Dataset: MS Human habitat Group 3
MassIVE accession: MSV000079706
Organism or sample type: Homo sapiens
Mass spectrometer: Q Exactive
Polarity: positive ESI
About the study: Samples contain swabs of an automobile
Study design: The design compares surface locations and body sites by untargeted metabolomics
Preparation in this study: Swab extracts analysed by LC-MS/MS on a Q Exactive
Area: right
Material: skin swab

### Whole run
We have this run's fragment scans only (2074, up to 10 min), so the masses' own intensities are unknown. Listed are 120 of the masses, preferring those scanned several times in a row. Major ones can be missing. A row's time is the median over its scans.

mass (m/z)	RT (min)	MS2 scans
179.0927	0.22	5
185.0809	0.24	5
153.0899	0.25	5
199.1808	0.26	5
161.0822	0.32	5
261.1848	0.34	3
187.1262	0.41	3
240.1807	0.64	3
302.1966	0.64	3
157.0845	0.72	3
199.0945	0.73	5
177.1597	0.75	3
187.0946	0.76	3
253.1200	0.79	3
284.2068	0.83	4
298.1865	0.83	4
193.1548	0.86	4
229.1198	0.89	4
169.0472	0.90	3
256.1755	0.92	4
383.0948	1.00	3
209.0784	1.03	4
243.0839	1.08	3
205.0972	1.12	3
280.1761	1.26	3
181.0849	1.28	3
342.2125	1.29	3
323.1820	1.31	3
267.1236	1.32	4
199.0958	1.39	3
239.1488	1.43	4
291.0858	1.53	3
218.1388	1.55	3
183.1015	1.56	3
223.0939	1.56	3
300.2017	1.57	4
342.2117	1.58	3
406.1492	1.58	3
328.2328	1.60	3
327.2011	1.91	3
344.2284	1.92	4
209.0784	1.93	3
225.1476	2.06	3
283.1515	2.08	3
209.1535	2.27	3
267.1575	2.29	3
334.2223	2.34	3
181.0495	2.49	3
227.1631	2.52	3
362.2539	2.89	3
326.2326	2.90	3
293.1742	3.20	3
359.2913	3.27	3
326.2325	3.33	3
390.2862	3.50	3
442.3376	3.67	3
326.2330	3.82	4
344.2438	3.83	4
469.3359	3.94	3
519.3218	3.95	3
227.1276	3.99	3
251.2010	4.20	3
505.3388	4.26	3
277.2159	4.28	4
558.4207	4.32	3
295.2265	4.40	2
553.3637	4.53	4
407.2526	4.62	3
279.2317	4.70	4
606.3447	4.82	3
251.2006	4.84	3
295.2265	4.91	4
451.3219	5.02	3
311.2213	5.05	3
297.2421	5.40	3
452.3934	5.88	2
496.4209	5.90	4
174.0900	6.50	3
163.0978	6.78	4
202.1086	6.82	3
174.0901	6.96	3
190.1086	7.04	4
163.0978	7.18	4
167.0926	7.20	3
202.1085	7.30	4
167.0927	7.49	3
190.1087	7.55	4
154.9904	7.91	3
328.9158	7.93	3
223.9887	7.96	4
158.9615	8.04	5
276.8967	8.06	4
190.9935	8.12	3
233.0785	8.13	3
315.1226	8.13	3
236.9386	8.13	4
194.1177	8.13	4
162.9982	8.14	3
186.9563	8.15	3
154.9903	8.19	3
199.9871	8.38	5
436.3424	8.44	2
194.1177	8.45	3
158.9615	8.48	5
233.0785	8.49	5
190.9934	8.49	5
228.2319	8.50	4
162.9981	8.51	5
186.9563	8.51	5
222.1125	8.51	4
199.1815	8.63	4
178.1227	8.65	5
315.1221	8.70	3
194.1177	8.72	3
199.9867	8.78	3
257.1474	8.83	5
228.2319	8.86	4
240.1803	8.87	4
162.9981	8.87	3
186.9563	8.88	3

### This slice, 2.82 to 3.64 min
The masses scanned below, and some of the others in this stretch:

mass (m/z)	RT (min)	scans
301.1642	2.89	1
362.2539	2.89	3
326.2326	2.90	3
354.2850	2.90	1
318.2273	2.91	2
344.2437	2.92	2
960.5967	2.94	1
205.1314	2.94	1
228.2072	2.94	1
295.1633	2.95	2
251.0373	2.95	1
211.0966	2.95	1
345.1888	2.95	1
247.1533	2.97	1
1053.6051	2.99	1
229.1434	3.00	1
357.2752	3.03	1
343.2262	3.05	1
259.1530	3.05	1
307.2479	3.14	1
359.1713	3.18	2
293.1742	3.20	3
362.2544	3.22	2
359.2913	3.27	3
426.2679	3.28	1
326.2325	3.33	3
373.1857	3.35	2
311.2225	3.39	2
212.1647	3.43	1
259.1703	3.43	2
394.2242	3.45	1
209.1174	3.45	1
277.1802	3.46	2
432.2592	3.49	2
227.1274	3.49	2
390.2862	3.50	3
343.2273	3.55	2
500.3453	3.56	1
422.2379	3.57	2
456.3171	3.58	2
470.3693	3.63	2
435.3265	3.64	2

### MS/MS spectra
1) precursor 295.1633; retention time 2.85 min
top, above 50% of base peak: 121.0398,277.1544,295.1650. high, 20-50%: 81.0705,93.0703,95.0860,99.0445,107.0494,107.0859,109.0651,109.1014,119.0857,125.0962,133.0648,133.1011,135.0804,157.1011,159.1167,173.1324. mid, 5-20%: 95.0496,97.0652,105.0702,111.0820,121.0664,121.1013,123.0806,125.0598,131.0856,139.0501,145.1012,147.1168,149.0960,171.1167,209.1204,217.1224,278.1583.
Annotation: Ion C15H23N2O4+, likely [M+H]+ of C15H22N2O4; structure open.
Fragment ions: 81.0705 C6H9+; 93.0703 C7H9+; 95.0496 C6H7O+; 95.0860 C7H11+; 97.0652 C6H9O+; 99.0445 C5H7O2+; 105.0702 C8H9+; 107.0494 C7H7O+; 107.0859 C8H11+; 109.0651 C7H9O+; 109.1014 C8H13+; 119.0857 C9H11+; 121.0398 C6H5N2O+; 121.1013 C9H13+; 123.0806 C8H11O+; 125.0598 C7H9O2+; 125.0962 C8H13O+; 131.0856 C10H11+; 133.0648 C9H9O+; 135.0804 C9H11O+; 139.0501 C6H7N2O2+; 145.1012 C11H13+; 147.1168 C11H15+; 149.0960 C10H13O+; 157.1011 C12H13+; 159.1167 C12H15+; 171.1167 C13H15+; 173.1324 C13H17+; 217.1224 C14H17O2+; 277.1544 C15H21N2O3+; 295.1650 C15H23N2O4+ (precursor)

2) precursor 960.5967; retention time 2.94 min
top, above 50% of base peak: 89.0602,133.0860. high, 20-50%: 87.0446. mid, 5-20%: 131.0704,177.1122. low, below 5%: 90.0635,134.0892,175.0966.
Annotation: Likely OCCOCCOCCOCCOCCOCCOCCOCCOCCOCCOCCOCCOCCOCCOCCOCCOCCOCCOCCOCCOCCO (C42H86O22, [M+NH4]+). Likely class: Organooxygen compounds.
Structure candidates for C42H86O22 [M+NH4]+, most likely first: OCCOCCOCCOCCOCCOCCOCCOCCOCCOCCOCCOCCOCCOCCOCCOCCOCCOCCOCCOCCOCCO: 0.77; not listed: 0.23
Fragment ions: 87.0446 C4H7O2+; 89.0602 C4H9O2+ (piece *CCOCCO); 131.0704 C6H11O3+; 175.0966 C8H15O4+; 177.1122 C8H17O4+ (piece *CCOCCOCCOCCO)

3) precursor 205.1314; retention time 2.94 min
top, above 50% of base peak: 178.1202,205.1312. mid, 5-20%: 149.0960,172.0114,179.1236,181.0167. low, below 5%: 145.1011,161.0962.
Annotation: Ion formula probably C10H18N2NaO+.
Fragment ions: 149.0960 C10H13O+; 178.1202 C9H17NNaO+; 205.1312 C10H18N2NaO+ (precursor)

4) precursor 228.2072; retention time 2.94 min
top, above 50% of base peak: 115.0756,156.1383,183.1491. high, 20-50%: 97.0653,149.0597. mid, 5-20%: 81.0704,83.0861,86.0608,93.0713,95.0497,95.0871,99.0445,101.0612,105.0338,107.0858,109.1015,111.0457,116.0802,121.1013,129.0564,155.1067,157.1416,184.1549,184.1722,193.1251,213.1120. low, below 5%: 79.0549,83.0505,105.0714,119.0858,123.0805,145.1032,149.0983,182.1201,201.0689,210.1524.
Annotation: Ion formula probably C12H26N3O+. The call may need more than this one scan.
Fragment ions: 79.0549 C6H7+; 81.0704 C6H9+; 83.0861 C6H11+; 86.0608 C4H8NO+; 95.0497 C6H7O+; 97.0653 C6H9O+; 105.0338 C7H5O+; 107.0858 C8H11+; 109.1015 C8H13+; 119.0858 C9H11+; 121.1013 C9H13+; 123.0805 C8H11O+; 156.1383 C9H18NO+; 183.1491 C10H19N2O+

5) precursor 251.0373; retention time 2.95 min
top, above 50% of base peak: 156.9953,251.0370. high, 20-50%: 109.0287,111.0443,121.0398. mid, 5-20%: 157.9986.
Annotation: Neutral formula C12H10O4S ([M+H]+); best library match Bisphenol S, SMILES O=S(=O)(c1ccc(O)cc1)c1ccc(O)cc1. Regioisomers cannot be ruled out by MS2. (Benzene and substituted derivatives).
Fragment ions: 109.0287 C6H5O2+; 111.0443 C6H7O2+; 156.9953 C6H5O3S+ (piece *S(=O)(=O)c1ccc(O)cc1); 251.0370 C12H11O4S+ (precursor)

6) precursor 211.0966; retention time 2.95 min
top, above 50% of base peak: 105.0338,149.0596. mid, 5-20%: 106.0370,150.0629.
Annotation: Likely 2-(2-Hydroxyethoxy)ethyl benzoate, O=C(OCCOCCO)c1ccccc1 (C11H14O4, [M+H]+). Likely class: Benzene and substituted derivatives.
Structure candidates for C11H14O4 [M+H]+, most likely first: 2-(2-Hydroxyethoxy)ethyl benzoate, O=C(OCCOCCO)c1ccccc1: 0.76; not listed: 0.24
Fragment ions: 105.0338 C7H5O+ benzoyl; 149.0596 C9H9O2+ (piece *CCOC(=O)c1ccccc1)

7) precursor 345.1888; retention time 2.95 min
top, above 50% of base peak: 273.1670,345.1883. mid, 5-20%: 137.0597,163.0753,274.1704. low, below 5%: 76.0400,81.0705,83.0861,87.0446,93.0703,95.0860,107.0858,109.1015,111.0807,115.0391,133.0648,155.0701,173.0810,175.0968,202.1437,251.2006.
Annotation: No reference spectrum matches. No formula scored well. Fragments with one fitting formula: 109.1015 C8H13+, 95.0860 C7H11+, 87.0446 C4H7O2+, 83.0861 C6H11+, 81.0705 C6H9+, 76.0400 C2H6NO2+.

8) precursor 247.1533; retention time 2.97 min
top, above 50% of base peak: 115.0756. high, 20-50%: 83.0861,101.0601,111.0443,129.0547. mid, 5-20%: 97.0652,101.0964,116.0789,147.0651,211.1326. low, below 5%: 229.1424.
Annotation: Ion C12H23O5+, likely [M+H]+ of C12H22O5; structure open.
Fragment ions: 83.0861 C6H11+; 97.0652 C6H9O+; 101.0601 C5H9O2+; 101.0964 C6H13O+; 111.0443 C6H7O2+; 115.0756 C6H11O2+; 129.0547 C6H9O3+; 147.0651 C6H11O4+; 211.1326 C12H19O3+

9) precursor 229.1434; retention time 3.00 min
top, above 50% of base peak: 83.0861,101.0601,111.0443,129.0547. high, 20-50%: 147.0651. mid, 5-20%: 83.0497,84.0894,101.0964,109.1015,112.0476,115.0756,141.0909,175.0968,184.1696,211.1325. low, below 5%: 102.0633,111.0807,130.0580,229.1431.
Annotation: Elutes with scan 8, and together they fit one molecule, C12H22O5, as [M+H]+ there and [M+H-H2O]+ here. So this ion is probably C12H21O4+.
Structure candidates for C12H20O4 [M+H]+, most likely first: 1,8-dioxacyclotetradecane-2,7-dione, O=C1CCCCC(=O)OCCCCCCO1: 0.10; 2-pentyl-1,3-dioxonane-4,9-dione, CCCCCC1OC(=O)CCCCC(=O)O1: 0.07; not listed: 0.83
Fragment ions: 83.0497 C5H7O+; 83.0861 C6H11+; 101.0601 C5H9O2+; 101.0964 C6H13O+; 109.1015 C8H13+; 111.0443 C6H7O2+; 111.0807 C7H11O+; 115.0756 C6H11O2+; 129.0547 C6H9O3+; 141.0909 C8H13O2+; 147.0651 C6H11O4+; 175.0968 C8H15O4+; 211.1325 C12H19O3+; 229.1431 C12H21O4+ (precursor)

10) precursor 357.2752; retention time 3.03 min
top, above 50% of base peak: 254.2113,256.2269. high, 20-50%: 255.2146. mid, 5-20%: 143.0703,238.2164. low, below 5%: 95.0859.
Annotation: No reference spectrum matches. Candidate ion formulas, none certain: C19H37N2O4+, score 0.54. The first would be C19H36N2O4 as [M+H]+. If C19H37N2O4+: assigned ions: 256.2269 C15H30NO2+, 254.2113 C15H28NO2+, 238.2164 C15H28NO+, 143.0703 C7H11O3+, 95.0859 C7H11+.

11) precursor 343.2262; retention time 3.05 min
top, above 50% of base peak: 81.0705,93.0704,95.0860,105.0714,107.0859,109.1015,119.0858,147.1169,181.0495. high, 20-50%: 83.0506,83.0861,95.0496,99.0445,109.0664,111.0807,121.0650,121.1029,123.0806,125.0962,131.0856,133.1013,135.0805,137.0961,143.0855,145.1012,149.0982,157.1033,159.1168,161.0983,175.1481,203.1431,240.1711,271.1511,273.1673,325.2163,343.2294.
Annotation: Composition C22H31O3+; not identified further.
Fragment ions: 81.0705 C6H9+; 83.0861 C6H11+; 93.0704 C7H9+; 95.0496 C6H7O+; 95.0860 C7H11+; 99.0445 C5H7O2+; 107.0859 C8H11+; 109.1015 C8H13+; 111.0807 C7H11O+; 119.0858 C9H11+; 121.0650 C8H9O+; 123.0806 C8H11O+; 125.0962 C8H13O+; 131.0856 C10H11+; 135.0805 C9H11O+; 137.0961 C9H13O+; 143.0855 C11H11+; 145.1012 C11H13+; 147.1169 C11H15+; 159.1168 C12H15+; 175.1481 C13H19+; 203.1431 C14H19O+; 325.2163 C22H29O2+; 343.2294 C22H31O3+ (precursor)

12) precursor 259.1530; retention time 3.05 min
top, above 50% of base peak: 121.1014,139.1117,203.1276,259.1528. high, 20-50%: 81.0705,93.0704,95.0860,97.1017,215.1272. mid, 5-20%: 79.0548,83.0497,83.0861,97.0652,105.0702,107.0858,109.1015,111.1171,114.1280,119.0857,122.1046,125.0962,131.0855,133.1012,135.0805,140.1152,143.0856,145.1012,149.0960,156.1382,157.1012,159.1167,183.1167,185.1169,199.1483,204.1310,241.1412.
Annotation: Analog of 10-Methoxy-10-oxodecanoic acid (COC(=O)CCCCCCCCC(=O)O); mass difference +42.0106, +C2H2O. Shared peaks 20, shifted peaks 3. Likely C13H22O5, observed as [M+H]+. The link is tentative.
Fragment ions: 79.0548 C6H7+; 81.0705 C6H9+; 83.0497 C5H7O+; 83.0861 C6H11+; 93.0704 C7H9+; 95.0860 C7H11+; 97.0652 C6H9O+; 97.1017 C7H13+; 105.0702 C8H9+; 107.0858 C8H11+; 111.1171 C8H15+; 119.0857 C9H11+; 121.1014 C9H13+; 125.0962 C8H13O+; 131.0855 C10H11+; 135.0805 C9H11O+; 139.1117 C9H15O+; 149.0960 C10H13O+; 185.1169 C10H17O3+; 203.1276 C10H19O4+; 259.1528 C13H23O5+ (precursor)

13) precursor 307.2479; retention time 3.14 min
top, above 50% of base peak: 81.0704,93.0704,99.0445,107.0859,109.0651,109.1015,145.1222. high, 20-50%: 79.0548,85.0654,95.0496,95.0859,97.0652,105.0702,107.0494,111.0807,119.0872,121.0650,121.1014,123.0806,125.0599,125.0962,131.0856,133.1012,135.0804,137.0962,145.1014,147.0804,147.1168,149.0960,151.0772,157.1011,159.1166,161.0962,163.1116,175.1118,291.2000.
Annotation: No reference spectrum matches. Candidate ion formulas, none certain: C16H35O5+, score 0.80. The first would be C16H34O5 as [M+H]+. If C16H35O5+: assigned ions: 163.1116 C11H15O+, 159.1166 C12H15+, 149.0960 C10H13O+, 147.1168 C11H15+, 145.1222 C8H17O2+, 145.1014 C11H13+, 137.0962 C9H13O+, 135.0804 C9H11O+, 131.0856 C10H11+, 125.0962 C8H13O+, 125.0599 C7H9O2+, 123.0806 C8H11O+, 121.1014 C9H13+, 121.0650 C8H9O+, 111.0807 C7H11O+, 109.1015 C8H13+, 109.0651 C7H9O+, 107.0859 C8H11+, 107.0494 C7H7O+, 105.0702 C8H9+, 99.0445 C5H7O2+, 97.0652 C6H9O+, 95.0859 C7H11+, 95.0496 C6H7O+, 93.0704 C7H9+, 85.0654 C5H9O+, 81.0704 C6H9+, 79.0548 C6H7+.

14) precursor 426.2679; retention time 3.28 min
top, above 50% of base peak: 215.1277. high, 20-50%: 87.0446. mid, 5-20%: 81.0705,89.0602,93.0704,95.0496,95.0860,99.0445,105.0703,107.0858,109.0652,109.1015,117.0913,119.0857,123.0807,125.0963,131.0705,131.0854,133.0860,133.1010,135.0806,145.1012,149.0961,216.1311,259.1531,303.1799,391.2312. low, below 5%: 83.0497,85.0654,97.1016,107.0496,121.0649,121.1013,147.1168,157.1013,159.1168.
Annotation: Ion formula probably C19H40NO9+. The call may need more than this one scan.
Fragment ions: 81.0705 C6H9+; 83.0497 C5H7O+; 85.0654 C5H9O+; 87.0446 C4H7O2+; 89.0602 C4H9O2+; 93.0704 C7H9+; 95.0496 C6H7O+; 95.0860 C7H11+; 97.1016 C7H13+; 99.0445 C5H7O2+; 105.0703 C8H9+; 107.0496 C7H7O+; 107.0858 C8H11+; 109.0652 C7H9O+; 109.1015 C8H13+; 117.0913 C6H13O2+; 119.0857 C9H11+; 121.0649 C8H9O+; 121.1013 C9H13+; 123.0807 C8H11O+; 125.0963 C8H13O+; 131.0705 C6H11O3+; 131.0854 C10H11+; 135.0806 C9H11O+; 145.1012 C11H13+; 147.1168 C11H15+; 149.0961 C10H13O+; 157.1013 C12H13+; 159.1168 C12H15+; 215.1277 C11H19O4+

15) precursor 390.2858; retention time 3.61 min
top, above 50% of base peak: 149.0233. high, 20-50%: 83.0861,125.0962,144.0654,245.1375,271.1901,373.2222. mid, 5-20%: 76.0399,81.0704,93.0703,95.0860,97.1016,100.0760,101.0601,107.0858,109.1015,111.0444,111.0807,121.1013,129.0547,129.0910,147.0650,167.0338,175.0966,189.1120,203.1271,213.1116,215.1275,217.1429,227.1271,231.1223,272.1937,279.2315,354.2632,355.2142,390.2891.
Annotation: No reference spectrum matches. No formula scored well. Fragments with one fitting formula: 144.0654 C6H10NO3+, 121.1013 C9H13+, 111.0807 C7H11O+, 111.0444 C6H7O2+, 109.1015 C8H13+, 107.0858 C8H11+, 101.0601 C5H9O2+, 100.0760 C5H10NO+, 97.1016 C7H13+, 95.0860 C7H11+, 93.0703 C7H9+, 83.0861 C6H11+, 81.0704 C6H9+, 76.0399 C2H6NO2+.

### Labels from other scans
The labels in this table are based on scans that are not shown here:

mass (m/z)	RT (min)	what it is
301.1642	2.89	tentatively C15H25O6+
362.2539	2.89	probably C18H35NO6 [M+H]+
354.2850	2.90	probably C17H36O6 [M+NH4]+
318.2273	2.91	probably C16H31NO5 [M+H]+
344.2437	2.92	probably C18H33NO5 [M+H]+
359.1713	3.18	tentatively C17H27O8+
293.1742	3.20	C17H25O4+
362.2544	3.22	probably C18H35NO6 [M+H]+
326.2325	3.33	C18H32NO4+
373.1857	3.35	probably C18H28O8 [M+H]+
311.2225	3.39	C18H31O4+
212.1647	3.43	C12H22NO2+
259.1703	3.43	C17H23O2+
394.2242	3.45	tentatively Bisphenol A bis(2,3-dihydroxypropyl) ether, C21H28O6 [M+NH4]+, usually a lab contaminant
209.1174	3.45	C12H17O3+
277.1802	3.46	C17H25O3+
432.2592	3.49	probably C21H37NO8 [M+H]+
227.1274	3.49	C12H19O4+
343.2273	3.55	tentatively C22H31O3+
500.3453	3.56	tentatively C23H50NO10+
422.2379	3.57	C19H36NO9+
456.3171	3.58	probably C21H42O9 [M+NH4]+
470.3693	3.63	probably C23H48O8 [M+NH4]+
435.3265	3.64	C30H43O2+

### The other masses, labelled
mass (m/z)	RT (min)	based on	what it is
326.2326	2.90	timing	probably [M+H-2H2O]+ of the molecule that gives 362.2539 (C18H35NO6)
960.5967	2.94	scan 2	likely OCCOCCOCCOCCOCCOCCOCCOCCOCCOCCOCCOCCOCCOCCOCCOCCOCCOCCOCCOCCOCCO, C42H86O22 [M+NH4]+, usually a lab contaminant
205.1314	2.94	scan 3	tentatively C10H18N2NaO+
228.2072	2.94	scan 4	tentatively C12H26N3O+
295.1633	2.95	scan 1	probably C15H22N2O4 [M+H]+
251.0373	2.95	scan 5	putatively Bisphenol S, C12H10O4S [M+H]+, usually a lab contaminant
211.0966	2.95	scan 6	likely 2-(2-Hydroxyethoxy)ethyl benzoate, C11H14O4 [M+H]+, usually a lab contaminant
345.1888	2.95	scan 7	unknown
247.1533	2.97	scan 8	probably C12H22O5 [M+H]+
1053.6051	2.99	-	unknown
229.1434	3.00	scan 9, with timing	probably [M+H-H2O]+ of the molecule that gives 247.1533 (C12H22O5)
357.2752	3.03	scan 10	unknown
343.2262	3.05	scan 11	C22H31O3+
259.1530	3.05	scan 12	probably C13H22O5 [M+H]+
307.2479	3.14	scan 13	unknown
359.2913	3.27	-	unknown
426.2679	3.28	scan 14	tentatively C19H40NO9+
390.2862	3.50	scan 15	unknown

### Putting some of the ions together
- At 2.89 min, 2 masses probably come from one molecule, C18H35NO6: 362.2539 [M+H]+ and 326.2326 [M+H-2H2O]+.
- At 2.97 min, 2 masses probably come from one molecule, C12H22O5: 247.1533 [M+H]+ and 229.1434 [M+H-H2O]+.